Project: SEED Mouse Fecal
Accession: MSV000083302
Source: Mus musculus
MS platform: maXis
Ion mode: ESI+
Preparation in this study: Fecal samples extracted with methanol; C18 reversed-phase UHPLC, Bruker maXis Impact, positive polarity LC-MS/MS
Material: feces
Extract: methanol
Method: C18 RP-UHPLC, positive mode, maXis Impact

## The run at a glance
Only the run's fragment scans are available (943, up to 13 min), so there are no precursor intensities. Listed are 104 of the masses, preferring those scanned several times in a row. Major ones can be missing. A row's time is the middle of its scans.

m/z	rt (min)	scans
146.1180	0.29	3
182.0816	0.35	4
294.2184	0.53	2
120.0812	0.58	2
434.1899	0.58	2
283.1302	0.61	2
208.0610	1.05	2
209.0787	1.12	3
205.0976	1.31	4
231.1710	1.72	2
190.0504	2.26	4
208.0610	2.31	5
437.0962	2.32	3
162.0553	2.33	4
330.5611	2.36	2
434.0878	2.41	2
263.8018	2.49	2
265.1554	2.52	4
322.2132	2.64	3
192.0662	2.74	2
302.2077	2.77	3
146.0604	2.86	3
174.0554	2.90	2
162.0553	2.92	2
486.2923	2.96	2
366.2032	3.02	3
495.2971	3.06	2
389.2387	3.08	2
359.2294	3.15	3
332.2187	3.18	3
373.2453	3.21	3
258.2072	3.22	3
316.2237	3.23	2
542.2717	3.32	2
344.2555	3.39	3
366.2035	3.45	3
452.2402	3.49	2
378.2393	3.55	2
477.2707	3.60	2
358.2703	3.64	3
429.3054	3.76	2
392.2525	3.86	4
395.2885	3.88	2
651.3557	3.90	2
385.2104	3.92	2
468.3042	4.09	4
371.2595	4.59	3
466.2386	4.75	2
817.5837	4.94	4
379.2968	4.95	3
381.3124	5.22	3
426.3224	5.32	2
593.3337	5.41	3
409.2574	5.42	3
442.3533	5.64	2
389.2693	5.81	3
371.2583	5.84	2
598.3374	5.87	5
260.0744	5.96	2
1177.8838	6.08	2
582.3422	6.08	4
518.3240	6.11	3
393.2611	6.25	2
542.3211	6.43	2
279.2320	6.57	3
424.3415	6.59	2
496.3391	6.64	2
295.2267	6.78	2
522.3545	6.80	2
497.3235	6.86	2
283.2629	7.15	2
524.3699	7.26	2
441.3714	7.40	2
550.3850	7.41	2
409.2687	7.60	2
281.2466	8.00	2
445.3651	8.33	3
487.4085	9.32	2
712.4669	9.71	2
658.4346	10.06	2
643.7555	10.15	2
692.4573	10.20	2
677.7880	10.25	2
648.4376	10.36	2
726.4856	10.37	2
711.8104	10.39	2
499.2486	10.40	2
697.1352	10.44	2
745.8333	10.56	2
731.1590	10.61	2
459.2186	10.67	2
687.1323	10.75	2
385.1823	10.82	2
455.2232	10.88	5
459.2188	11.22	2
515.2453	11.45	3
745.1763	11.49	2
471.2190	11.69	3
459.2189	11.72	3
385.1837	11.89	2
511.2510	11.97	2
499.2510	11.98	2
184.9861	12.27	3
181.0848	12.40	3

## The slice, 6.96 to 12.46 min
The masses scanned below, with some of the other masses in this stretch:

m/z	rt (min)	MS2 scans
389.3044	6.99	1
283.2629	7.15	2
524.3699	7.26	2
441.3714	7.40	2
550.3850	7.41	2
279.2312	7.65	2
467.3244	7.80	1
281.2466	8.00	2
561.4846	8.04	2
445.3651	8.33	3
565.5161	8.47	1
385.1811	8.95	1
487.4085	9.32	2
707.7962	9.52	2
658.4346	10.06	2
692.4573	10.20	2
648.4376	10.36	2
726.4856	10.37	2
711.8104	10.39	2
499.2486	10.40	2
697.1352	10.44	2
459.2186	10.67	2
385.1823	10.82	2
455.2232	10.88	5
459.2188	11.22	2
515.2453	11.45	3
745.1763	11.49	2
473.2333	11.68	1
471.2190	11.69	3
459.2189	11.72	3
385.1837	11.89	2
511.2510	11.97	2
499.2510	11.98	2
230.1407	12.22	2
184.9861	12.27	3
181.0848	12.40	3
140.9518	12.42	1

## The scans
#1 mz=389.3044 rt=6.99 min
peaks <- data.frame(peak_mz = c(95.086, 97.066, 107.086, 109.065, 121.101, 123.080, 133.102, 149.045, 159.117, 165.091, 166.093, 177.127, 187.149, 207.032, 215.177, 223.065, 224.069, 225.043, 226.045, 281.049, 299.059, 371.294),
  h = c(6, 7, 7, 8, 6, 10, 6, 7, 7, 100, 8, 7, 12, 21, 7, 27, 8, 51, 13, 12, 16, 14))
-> Neutral losses: H2O to 371.294. Small ions: 133.102 C10H13+, 95.086 C7H11+. No confident formula. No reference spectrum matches.

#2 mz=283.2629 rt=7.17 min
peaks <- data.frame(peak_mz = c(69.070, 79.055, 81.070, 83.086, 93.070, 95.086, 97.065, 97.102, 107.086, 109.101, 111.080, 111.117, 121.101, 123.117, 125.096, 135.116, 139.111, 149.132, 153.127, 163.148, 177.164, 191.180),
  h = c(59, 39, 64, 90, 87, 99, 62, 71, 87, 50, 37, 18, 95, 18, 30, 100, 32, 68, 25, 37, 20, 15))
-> The ion is C18H35O2+. Confidence 1.00.
Peak formulas, by exact mass:
  69.070: C5H9+
  79.055: C6H7+
  81.070: C6H9+
  83.086: C6H11+
  93.070: C7H9+
  95.086: C7H11+
  97.065: C6H9O+
  97.102: C7H13+
  107.086: C8H11+
  109.101: C8H13+
  111.080: C7H11O+
  111.117: C8H15+
  121.101: C9H13+
  123.117: C9H15+
  125.096: C8H13O+
  135.116: C10H15+
  139.111: C9H15O+
  149.132: C11H17+
  153.127: C10H17O+

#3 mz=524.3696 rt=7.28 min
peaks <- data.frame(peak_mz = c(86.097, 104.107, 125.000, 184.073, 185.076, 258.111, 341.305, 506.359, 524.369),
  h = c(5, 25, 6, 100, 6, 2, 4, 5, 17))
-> Lipid: LPC 18:0 (C26H54NO7P, [M+H]+).
Peak formulas, by exact mass:
  86.097: C5H12N+
  104.107: C5H14NO+
  125.000: C2H6O4P+
  184.073: C5H15NO4P+
  506.359: C26H53NO6P+
  524.369: C26H55NO7P+ precursor

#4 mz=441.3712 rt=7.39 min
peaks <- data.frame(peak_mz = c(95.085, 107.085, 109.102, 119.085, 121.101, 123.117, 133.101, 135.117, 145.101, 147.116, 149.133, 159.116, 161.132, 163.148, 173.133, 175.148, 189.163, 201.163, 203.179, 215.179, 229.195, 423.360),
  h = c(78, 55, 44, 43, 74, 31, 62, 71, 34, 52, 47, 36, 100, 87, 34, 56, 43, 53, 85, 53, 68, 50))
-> Soyaspongenol C, C30H48O2, [M+H]+, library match (level 2). SMILES CC1(C)C=CC2(C)CCC3(C)C(=CCC4C5(C)CCC(O)C(C)(CO)C5CCC43C)C2C1. Belongs to Lipids and lipid-like molecules > Prenol lipids.
Peak formulas, by exact mass:
  95.085: C7H11+
  107.085: C8H11+
  109.102: C8H13+
  119.085: C9H11+
  121.101: C9H13+
  123.117: C9H15+
  133.101: C10H13+
  135.117: C10H15+
  145.101: C11H13+
  147.116: C11H15+
  149.133: C11H17+
  159.116: C12H15+
  161.132: C12H17+
  163.148: C12H19+
  173.133: C13H17+
  175.148: C13H19+
  189.163: C14H21+
  201.163: C15H21+
  203.179: C15H23+
  215.179: C16H23+
  229.195: C17H25+
  423.360: C30H47O+

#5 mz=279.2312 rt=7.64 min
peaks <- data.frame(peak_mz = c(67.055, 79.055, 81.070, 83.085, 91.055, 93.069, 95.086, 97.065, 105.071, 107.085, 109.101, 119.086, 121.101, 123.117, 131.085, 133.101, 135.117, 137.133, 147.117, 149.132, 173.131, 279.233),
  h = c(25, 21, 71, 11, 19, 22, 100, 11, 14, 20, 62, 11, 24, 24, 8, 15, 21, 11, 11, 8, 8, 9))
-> C18H30O2, seen as [M+H]+: FA 18:3. (fatty acid).
Peak formulas, by exact mass:
  67.055: C5H7+
  79.055: C6H7+
  81.070: C6H9+
  83.085: C6H11+
  91.055: C7H7+
  93.069: C7H9+
  95.086: C7H11+
  97.065: C6H9O+
  105.071: C8H9+
  107.085: C8H11+
  109.101: C8H13+
  119.086: C9H11+
  121.101: C9H13+
  123.117: C9H15+
  131.085: C10H11+
  133.101: C10H13+
  135.117: C10H15+
  137.133: C10H17+
  147.117: C11H15+
  149.132: C11H17+
  279.233: C18H31O2+ precursor

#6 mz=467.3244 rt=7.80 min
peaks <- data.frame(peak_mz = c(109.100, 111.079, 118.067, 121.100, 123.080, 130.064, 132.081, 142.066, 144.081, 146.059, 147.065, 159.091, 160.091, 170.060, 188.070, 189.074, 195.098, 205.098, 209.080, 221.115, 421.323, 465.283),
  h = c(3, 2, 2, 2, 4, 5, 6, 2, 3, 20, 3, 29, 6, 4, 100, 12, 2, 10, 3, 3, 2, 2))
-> [M+H]+ of FA 18:2 amide of tryptophan, C29H42N2O3; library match, given at the level the spectrum supports.
Peak formulas, by exact mass:
  130.064: C9H8N+
  132.081: C9H10N+
  142.066: C10H8N+
  144.081: C10H10N+
  146.059: C9H8NO+
  159.091: C10H11N2+
  170.060: C11H8NO+
  188.070: C11H10NO2+
  205.098: C11H13N2O2+
  421.323: C28H41N2O+

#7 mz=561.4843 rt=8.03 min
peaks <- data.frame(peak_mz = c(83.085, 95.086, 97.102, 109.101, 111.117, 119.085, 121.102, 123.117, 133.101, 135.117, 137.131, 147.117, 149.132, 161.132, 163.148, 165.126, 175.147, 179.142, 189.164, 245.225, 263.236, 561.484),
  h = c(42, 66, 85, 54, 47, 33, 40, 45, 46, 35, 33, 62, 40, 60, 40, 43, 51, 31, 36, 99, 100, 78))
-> The ion is C36H65O4+. Confidence 1.00. Class: Fatty Acyls.
Peak formulas, by exact mass:
  83.085: C6H11+
  95.086: C7H11+
  97.102: C7H13+
  109.101: C8H13+
  111.117: C8H15+
  119.085: C9H11+
  121.102: C9H13+
  123.117: C9H15+
  133.101: C10H13+
  135.117: C10H15+
  137.131: C10H17+
  147.117: C11H15+
  149.132: C11H17+
  161.132: C12H17+
  163.148: C12H19+
  165.126: C11H17O+
  175.147: C13H19+
  179.142: C12H19O+
  189.164: C14H21+
  245.225: C18H29+
  263.236: C18H31O+
  561.484: C36H65O4+ precursor

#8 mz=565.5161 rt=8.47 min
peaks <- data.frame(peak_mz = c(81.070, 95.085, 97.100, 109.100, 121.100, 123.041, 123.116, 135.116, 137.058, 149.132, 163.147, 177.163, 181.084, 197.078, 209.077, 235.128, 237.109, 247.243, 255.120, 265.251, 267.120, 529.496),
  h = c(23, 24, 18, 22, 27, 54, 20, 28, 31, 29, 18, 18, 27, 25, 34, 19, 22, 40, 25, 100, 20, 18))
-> The ion is C36H69O4+. A better scan would help confirm this.

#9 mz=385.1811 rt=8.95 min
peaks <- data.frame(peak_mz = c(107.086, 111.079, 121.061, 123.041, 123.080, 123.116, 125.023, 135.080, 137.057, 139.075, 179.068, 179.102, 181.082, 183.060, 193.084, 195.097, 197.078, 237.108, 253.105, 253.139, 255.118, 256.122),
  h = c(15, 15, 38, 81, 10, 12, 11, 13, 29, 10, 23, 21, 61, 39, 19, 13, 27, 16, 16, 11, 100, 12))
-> Best ion formula, uncertain: C17H30NaO8+. Confidence 0.60.
Peak formulas, by exact mass:
  107.086: C8H11+
  123.041: C5H8NaO2+
  125.023: C6H5O3+
  137.057: C6H10NaO2+
  179.068: C8H12NaO3+
  193.084: C9H14NaO3+
  197.078: C8H14NaO4+
  237.108: C11H18NaO4+
  253.105: C11H18NaO5+

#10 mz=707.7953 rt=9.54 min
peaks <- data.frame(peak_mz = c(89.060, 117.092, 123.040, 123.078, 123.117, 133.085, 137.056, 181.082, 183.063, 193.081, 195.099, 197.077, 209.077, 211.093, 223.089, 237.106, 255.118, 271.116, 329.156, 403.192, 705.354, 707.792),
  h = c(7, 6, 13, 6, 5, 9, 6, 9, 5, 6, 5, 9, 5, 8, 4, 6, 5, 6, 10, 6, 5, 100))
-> Small ions: 123.117 C9H15+, 89.060 C4H9O2+. Commonly read as 89.060 (polyethylene glycol unit), though other structures fit. No confident formula. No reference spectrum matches.

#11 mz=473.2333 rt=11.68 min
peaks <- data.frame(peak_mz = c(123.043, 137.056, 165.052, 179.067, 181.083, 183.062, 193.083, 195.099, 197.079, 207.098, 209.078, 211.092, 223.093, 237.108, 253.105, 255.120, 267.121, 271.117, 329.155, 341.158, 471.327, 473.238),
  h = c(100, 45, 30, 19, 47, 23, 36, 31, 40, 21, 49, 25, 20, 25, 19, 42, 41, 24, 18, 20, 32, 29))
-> Best ion formula, uncertain: C21H38NaO10+. This ion alone may not settle the call. Confidence 0.54.
Peak formulas, by exact mass:
  137.056: C6H10NaO2+
  165.052: C7H10NaO3+
  179.067: C8H12NaO3+
  181.083: C8H14NaO3+
  183.062: C7H12NaO4+
  193.083: C9H14NaO3+
  195.099: C9H16NaO3+
  197.079: C8H14NaO4+
  207.098: C10H16NaO3+
  209.078: C9H14NaO4+
  223.093: C10H16NaO4+
  253.105: C11H18NaO5+
  255.120: C11H20NaO5+
  267.121: C12H20NaO5+
  329.155: C14H26NaO7+
  341.158: C15H26NaO7+
  473.238: C21H38NaO10+ precursor

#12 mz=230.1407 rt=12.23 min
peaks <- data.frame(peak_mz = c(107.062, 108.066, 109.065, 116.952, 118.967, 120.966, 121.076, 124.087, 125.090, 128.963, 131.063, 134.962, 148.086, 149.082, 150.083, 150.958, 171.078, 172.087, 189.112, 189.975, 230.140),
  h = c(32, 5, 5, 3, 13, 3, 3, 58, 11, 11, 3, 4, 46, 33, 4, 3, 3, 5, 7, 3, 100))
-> The ion is C12H16N5+. Confidence 1.00. Class: Diazines.
Peak formulas, by exact mass:
  107.062: C6H7N2+
  121.076: C7H9N2+
  124.087: C6H10N3+
  148.086: C8H10N3+
  149.082: C7H9N4+
  172.087: C10H10N3+
  230.140: C12H16N5+ precursor

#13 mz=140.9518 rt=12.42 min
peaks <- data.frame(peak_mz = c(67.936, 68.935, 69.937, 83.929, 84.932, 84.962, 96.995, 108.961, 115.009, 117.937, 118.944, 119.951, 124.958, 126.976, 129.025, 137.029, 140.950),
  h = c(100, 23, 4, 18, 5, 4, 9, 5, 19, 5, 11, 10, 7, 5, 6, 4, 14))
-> Likely inorganic or metal-containing ion. Confidence 0.80.

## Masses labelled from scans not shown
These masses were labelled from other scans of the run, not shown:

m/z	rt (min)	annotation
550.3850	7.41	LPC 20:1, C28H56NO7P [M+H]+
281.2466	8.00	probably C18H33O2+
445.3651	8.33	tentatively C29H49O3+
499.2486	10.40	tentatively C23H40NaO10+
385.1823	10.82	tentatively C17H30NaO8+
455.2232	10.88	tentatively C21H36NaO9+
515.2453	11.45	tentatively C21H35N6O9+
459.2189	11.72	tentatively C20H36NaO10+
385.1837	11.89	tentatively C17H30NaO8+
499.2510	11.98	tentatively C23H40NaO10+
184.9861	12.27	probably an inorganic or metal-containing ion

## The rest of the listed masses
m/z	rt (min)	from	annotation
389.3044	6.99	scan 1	unknown
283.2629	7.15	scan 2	C18H35O2+
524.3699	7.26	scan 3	LPC 18:0, C26H54NO7P [M+H]+
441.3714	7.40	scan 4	putatively Soyaspongenol C, C30H48O2 [M+H]+
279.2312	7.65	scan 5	putatively FA 18:3, C18H30O2 [M+H]+
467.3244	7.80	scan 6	putatively FA 18:2 amide of tryptophan, C29H42N2O3 [M+H]+
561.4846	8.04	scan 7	C36H65O4+
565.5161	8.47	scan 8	probably C36H69O4+
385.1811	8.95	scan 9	tentatively C17H30NaO8+
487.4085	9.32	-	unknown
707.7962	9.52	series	likely a PEG-type polymer or detergent, in a series with steps of C2H4O
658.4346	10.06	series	likely a PEG-type polymer or detergent, in a series with steps of C2H4O
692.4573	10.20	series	likely a PEG-type polymer or detergent, in a series with steps of C2H4O
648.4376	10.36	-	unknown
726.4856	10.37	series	likely a PEG-type polymer or detergent, in a series with steps of C2H4O
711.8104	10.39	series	likely a PEG-type polymer or detergent, in a series with steps of C2H4O
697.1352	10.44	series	likely a PEG-type polymer or detergent, in a series with steps of C2H4O
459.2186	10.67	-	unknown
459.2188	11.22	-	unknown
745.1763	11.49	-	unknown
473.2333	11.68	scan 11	tentatively C21H38NaO10+
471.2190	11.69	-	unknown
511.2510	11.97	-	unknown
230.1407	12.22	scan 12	C12H16N5+
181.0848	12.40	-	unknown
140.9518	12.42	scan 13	probably an inorganic or metal-containing ion